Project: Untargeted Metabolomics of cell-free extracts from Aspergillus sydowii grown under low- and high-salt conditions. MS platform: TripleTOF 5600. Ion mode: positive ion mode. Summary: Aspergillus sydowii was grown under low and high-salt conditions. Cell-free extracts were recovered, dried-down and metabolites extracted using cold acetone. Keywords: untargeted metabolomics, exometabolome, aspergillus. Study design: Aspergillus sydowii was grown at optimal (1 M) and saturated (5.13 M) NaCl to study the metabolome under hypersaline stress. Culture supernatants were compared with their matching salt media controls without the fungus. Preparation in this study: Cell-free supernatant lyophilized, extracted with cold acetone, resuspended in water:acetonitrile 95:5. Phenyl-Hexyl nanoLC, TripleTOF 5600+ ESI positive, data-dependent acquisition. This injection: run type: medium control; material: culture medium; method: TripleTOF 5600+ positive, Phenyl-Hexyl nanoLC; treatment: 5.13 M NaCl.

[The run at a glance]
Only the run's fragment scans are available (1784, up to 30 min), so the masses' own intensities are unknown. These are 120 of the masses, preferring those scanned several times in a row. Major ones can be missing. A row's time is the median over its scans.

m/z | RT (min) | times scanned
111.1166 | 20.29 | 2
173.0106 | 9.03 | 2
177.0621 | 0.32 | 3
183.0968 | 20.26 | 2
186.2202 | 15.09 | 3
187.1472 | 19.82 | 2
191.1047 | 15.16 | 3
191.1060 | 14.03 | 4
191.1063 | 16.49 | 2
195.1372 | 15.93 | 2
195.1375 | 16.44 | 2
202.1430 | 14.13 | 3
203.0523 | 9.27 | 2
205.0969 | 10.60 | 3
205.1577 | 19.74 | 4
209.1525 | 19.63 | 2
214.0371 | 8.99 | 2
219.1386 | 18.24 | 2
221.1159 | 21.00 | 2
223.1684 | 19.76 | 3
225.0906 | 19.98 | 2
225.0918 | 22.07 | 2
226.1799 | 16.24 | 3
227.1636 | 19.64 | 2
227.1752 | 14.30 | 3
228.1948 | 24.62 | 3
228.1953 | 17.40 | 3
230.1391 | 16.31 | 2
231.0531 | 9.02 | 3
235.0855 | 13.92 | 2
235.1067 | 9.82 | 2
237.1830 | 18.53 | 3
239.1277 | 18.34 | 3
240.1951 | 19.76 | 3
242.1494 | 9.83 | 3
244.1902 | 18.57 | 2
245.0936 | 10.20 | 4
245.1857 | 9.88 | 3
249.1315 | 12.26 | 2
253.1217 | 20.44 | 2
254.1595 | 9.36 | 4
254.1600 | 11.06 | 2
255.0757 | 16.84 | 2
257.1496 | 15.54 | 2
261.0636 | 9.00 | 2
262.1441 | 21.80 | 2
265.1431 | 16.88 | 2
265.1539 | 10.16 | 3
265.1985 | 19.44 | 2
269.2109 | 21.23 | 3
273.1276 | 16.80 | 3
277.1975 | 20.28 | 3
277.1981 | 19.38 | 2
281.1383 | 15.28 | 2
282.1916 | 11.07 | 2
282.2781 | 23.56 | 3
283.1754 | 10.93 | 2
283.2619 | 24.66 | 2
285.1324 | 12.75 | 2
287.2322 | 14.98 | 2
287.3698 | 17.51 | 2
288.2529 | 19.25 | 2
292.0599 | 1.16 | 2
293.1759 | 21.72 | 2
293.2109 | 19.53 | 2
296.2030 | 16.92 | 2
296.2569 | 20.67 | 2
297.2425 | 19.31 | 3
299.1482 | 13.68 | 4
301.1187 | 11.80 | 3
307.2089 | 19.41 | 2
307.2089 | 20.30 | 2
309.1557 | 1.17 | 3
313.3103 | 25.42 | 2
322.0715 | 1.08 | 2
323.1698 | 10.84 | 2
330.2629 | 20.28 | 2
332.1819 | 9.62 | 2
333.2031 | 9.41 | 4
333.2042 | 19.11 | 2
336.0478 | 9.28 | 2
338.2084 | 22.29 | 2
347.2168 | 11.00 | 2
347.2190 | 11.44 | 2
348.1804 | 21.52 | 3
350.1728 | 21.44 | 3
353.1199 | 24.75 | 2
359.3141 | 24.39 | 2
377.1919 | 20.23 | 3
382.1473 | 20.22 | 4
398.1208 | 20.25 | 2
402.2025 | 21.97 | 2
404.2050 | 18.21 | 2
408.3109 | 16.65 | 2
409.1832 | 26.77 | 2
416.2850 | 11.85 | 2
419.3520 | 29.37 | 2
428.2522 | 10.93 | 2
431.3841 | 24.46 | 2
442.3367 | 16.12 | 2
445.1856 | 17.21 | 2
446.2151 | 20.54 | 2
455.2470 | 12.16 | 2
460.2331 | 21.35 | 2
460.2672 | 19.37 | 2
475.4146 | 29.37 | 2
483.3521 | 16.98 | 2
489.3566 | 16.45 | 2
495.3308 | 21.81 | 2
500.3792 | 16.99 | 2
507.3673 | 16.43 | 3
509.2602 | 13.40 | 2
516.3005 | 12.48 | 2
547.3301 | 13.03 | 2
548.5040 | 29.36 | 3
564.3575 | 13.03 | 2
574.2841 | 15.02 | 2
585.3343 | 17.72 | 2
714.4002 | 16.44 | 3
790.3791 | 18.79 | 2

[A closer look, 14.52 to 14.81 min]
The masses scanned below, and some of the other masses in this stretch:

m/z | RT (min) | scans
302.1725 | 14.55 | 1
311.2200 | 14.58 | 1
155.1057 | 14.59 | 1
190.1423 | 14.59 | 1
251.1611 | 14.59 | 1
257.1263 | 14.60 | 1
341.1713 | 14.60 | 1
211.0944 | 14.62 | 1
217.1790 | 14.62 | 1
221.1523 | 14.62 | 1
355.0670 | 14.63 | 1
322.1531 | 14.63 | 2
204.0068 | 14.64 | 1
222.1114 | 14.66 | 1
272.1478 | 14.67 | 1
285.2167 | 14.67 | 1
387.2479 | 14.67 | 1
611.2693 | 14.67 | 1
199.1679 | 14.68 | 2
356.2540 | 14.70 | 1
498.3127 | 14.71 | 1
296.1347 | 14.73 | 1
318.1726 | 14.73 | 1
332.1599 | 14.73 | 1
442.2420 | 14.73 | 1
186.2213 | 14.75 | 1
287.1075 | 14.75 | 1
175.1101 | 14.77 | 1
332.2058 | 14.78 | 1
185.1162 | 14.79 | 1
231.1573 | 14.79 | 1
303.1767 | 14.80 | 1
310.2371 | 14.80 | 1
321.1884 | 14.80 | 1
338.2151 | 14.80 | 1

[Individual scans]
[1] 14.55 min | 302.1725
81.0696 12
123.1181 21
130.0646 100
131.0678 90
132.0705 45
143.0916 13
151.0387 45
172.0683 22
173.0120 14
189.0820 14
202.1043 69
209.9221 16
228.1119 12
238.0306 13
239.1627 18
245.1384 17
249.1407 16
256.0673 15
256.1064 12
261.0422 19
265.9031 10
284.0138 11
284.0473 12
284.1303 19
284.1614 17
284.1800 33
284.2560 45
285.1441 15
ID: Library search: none. No formula scored well. Losses from the precursor: NH3 to 285.1441, H2O to 284.1614. Fragments with one fitting formula: 123.1181 C9H15+.

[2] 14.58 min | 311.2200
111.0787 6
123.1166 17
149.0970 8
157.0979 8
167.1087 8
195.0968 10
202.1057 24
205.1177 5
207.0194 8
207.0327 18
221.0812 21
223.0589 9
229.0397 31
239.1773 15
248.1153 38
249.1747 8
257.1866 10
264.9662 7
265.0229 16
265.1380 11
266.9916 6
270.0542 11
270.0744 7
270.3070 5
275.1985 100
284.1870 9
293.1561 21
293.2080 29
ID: Best ion formula, uncertain: C18H31O4+. A better scan would help confirm this.

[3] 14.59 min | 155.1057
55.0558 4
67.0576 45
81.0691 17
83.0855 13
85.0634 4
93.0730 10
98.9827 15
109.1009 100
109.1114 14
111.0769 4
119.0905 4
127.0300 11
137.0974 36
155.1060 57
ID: Likely formula C9H14O2 ([M+H]+, ion C9H15O2+). (p = 0.88).
Peak assignments: 55.0558 = C4H7+ | 81.0691 = C6H9+ (C3H6O2 lost) | 83.0855 = C6H11+ (C3H4O2 lost) | 109.1009 = C8H13+ (CH2O2 lost) | 137.0974 = C9H13O+ (H2O lost) | 155.1060 = C9H15O2+ precursor

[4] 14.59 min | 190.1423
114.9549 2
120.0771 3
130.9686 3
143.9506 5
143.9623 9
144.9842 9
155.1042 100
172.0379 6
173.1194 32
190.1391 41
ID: Best ion formula, uncertain: C9H20NO3+. A better scan would help confirm this.

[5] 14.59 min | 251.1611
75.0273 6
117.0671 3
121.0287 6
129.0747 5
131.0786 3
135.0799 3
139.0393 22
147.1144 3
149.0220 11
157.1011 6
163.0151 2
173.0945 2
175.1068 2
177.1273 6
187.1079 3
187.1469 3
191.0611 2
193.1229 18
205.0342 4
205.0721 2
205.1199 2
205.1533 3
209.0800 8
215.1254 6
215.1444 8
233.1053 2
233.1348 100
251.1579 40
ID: Best ion formula, uncertain: C15H23O3+. A better scan would help confirm this. Much of the strong signal is not assigned to this ion.

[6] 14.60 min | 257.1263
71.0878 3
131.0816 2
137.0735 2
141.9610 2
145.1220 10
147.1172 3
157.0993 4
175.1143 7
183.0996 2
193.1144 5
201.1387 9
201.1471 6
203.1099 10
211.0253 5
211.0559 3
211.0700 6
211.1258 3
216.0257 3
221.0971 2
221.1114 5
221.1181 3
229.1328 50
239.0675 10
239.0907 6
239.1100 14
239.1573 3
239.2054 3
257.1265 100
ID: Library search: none. No formula scored well. Losses from the precursor: CO to 229.1328. Fragments with one fitting formula: 147.1172 C11H15+.

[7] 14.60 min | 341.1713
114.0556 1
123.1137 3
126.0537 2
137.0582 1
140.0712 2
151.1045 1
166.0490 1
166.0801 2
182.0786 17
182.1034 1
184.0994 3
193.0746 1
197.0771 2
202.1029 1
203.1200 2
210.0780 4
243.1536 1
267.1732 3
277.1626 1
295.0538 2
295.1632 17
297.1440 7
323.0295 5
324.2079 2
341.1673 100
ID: The ion is C16H25N2O6+. (p = 0.95). Likely class: Carboxylic acids and derivatives. A better scan would help confirm this.
Peak assignments: 126.0537 = C6H8NO2+ | 137.0582 = C8H9O2+ | 140.0712 = C7H10NO2+ | 166.0490 = C8H8NO3+ | 182.1034 = C6H16NO5+ | 193.0746 = C13H9N2+ | 197.0771 = C5H13N2O6+ | 295.1632 = C15H23N2O4+ (CH2O2 lost) | 297.1440 = C14H21N2O5+ (C2H4O lost) | 341.1673 = C16H25N2O6+ precursor

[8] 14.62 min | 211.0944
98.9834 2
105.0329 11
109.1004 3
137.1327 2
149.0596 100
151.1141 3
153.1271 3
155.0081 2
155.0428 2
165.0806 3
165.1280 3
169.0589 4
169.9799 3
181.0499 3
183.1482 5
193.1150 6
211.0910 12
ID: Likely 2-(2-Hydroxyethoxy)ethyl benzoate, O=C(OCCOCCO)c1ccccc1 (C11H14O4, [M+H]+). (p = 0.76). Likely class: Benzene and substituted derivatives. A better scan would help confirm this.
Peak assignments: 105.0329 = C7H5O+ benzoyl | 149.0596 = C9H9O2+ (C2H6O2 lost)
Possible structures for C11H14O4 [M+H]+ (probability): 2-(2-Hydroxyethoxy)ethyl benzoate, O=C(OCCOCCO)c1ccccc1: 0.76 | something else: 0.24

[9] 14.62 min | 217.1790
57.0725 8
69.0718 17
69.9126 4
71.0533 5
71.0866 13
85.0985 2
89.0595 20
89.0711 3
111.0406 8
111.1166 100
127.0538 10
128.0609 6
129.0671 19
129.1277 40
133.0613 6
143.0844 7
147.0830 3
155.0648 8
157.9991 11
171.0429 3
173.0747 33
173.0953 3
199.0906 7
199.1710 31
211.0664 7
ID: Likely formula C12H24O3 ([M+H]+, ion C12H25O3+). (p = 0.91).
Peak assignments: 71.0866 = C5H11+ | 111.1166 = C8H15+ | 129.1277 = C8H17O+ (C4H8O2 lost) | 199.1710 = C12H23O2+ (H2O lost)
Possible structures for C12H24O3 [M+H]+ (probability): CC(C)C(=O)OCC(C)(C)C(O)C(C)C: 0.20 | 3-hydroxy-2,4,4-trimethylpentyl 2-methylpropanoate, CC(C)C(=O)OCC(C)C(O)C(C)(C)C: 0.03 | Propanoic acid, 2-methyl-, 2-ethyl-3-hydroxyhexyl ester, CCCC(O)C(CC)COC(=O)C(C)C: 0.03 | something else: 0.74

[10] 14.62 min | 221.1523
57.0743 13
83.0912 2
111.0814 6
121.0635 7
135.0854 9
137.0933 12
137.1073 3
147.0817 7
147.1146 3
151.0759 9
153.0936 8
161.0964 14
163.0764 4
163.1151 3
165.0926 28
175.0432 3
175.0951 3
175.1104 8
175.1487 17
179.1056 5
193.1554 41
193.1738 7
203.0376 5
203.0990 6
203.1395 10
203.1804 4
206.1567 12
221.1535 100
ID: Likely formula C14H20O2 ([M+H]+, ion C14H21O2+).

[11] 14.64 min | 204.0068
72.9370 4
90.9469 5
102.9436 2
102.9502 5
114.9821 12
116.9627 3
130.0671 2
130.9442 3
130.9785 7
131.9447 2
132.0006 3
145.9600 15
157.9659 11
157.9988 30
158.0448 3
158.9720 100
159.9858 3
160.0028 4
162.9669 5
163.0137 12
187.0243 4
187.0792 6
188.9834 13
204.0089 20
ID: Likely inorganic or metal-containing ion. (p = 0.80)

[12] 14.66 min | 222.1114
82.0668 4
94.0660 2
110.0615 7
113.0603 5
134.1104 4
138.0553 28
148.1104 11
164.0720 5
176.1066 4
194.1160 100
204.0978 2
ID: Likely formula C12H15NO3 ([M+H]+, ion C12H16NO3+). (p = 0.78).
Peak assignments: 110.0615 = C6H8NO+ | 113.0603 = C6H9O2+ | 138.0553 = C7H8NO2+ (C5H8O lost) | 164.0720 = C9H10NO2+ (C3H6O lost) | 176.1066 = C11H14NO+ (CH2O2 lost) | 194.1160 = C11H16NO2+ (CO lost)
Possible structures for C12H15NO3 [M+H]+ (probability): CCC(C)C1C(=O)OCc2ccc(C=O)n21: 0.42 | Cc1ccc(C=O)n1C1C(=O)OC(C)C1C (in silico): 0.03 | something else: 0.55

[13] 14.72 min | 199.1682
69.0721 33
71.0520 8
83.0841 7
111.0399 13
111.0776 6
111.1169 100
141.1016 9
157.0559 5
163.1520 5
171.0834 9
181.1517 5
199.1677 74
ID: Likely formula C12H22O2 ([M+H]+, ion C12H23O2+). A better scan would help confirm this. (p = 0.72).
Peak assignments: 83.0841 = C6H11+ | 111.1169 = C8H15+ (C4H8O2 lost) | 199.1677 = C12H23O2+ precursor
Possible structures (probability): 1-Octen-3-yl butyrate, C=CC(CCCCC)OC(=O)CCC as [M+H]+: 0.11 | CC(C)C(=O)OCC(C)(C)C(O)C(C)C as [M+H-H2O]+: 0.03 | something else: 0.86

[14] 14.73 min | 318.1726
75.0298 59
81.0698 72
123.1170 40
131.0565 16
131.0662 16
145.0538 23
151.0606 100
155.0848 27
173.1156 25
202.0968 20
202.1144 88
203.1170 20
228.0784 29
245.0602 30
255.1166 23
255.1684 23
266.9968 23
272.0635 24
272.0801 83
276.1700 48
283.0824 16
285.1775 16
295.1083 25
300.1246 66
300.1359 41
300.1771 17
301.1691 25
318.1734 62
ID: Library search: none. No formula scored well. Fragments with one fitting formula: 123.1170 C9H15+.

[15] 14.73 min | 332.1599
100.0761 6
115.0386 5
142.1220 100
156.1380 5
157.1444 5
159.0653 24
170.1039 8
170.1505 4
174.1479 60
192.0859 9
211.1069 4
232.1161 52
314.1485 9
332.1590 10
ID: Best ion formula, uncertain: C17H22N3O4+. This ion alone may not settle the call. (p = 0.54).
Peak assignments: 100.0761 = C5H10NO+ | 115.0386 = C5H7O3+ | 142.1220 = C8H16NO+ | 156.1380 = C9H18NO+ | 159.0653 = C7H11O4+ | 211.1069 = C10H15N2O3+ | 314.1485 = C17H20N3O3+ (H2O lost) | 332.1590 = C17H22N3O4+ precursor

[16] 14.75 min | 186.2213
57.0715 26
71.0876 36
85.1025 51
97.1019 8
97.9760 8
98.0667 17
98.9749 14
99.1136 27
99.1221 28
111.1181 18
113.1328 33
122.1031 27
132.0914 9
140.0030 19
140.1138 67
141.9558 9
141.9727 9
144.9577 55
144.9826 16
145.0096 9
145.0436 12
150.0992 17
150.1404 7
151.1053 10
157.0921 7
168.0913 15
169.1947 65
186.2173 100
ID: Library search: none. No formula scored well. Losses from the precursor: NH3 to 169.1947. Fragments with one fitting formula: 169.1947 C12H25+, 113.1328 C8H17+, 85.1025 C6H13+.

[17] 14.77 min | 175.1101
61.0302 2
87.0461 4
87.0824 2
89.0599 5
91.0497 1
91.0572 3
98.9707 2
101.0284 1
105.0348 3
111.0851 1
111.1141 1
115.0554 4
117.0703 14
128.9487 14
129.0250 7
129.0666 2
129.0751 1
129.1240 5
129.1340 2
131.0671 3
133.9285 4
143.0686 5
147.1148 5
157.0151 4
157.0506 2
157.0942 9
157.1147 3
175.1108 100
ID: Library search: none. No formula scored well. Losses from the precursor: CO to 147.1148. Fragments with one fitting formula: 117.0703 C9H9+.

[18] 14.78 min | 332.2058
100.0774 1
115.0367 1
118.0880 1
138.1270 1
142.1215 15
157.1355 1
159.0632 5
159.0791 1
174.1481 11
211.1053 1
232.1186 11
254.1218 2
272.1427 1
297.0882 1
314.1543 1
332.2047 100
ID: Best ion formula, uncertain: C16H30NO6+. (p = 0.83).
Peak assignments: 138.1270 = C9H16N+ | 142.1215 = C8H16NO+ | 159.0791 = C11H11O+ | 174.1481 = C9H20NO2+ | 232.1186 = C10H18NO5+ | 332.2047 = C16H30NO6+ precursor

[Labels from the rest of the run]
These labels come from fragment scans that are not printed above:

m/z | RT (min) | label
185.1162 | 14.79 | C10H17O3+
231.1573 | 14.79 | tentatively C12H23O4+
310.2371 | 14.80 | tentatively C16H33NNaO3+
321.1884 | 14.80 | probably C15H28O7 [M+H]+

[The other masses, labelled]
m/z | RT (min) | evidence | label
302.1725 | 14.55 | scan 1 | unlabelled
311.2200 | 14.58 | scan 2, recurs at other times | tentatively C18H31O4+ (perhaps background, or a peak's tail)
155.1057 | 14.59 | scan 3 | probably C9H14O2 [M+H]+
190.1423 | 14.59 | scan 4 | tentatively C9H20NO3+
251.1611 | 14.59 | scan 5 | tentatively C15H23O3+ (the spectrum may be mixed)
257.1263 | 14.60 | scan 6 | unlabelled
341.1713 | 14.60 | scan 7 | probably C16H25N2O6+
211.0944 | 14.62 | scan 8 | likely 2-(2-Hydroxyethoxy)ethyl benzoate, C11H14O4 [M+H]+, usually a lab contaminant
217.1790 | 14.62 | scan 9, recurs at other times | probably C12H24O3 [M+H]+ (perhaps background, or a peak's tail)
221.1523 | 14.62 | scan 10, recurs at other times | probably C14H20O2 [M+H]+ (perhaps background, or a peak's tail)
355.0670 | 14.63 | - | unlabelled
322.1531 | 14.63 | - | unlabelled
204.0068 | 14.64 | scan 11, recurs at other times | probably an inorganic or metal-containing ion (perhaps background, or a peak's tail)
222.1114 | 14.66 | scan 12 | probably C12H15NO3 [M+H]+
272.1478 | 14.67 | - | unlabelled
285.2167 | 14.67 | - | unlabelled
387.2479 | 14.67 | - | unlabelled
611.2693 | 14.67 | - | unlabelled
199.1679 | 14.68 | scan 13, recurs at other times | probably C12H22O2 [M+H]+ (perhaps background, or a peak's tail)
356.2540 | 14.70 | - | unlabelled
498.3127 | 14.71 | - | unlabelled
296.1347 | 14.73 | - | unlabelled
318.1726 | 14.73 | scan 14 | unlabelled
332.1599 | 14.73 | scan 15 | tentatively C17H22N3O4+
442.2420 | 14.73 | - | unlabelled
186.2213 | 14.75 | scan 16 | unlabelled
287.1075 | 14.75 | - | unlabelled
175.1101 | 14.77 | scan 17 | unlabelled
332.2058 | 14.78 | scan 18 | tentatively C16H30NO6+
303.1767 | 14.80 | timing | probably [M+H-H2O]+ of the molecule that gives 321.1884 (C15H28O7)
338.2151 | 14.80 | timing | probably [M+NH4]+ of the molecule that gives 321.1884 (C15H28O7)

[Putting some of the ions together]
- At 14.80 min, 3 masses probably come from one molecule, C15H28O7: 321.1884 [M+H]+, 338.2151 [M+NH4]+ and 303.1767 [M+H-H2O]+.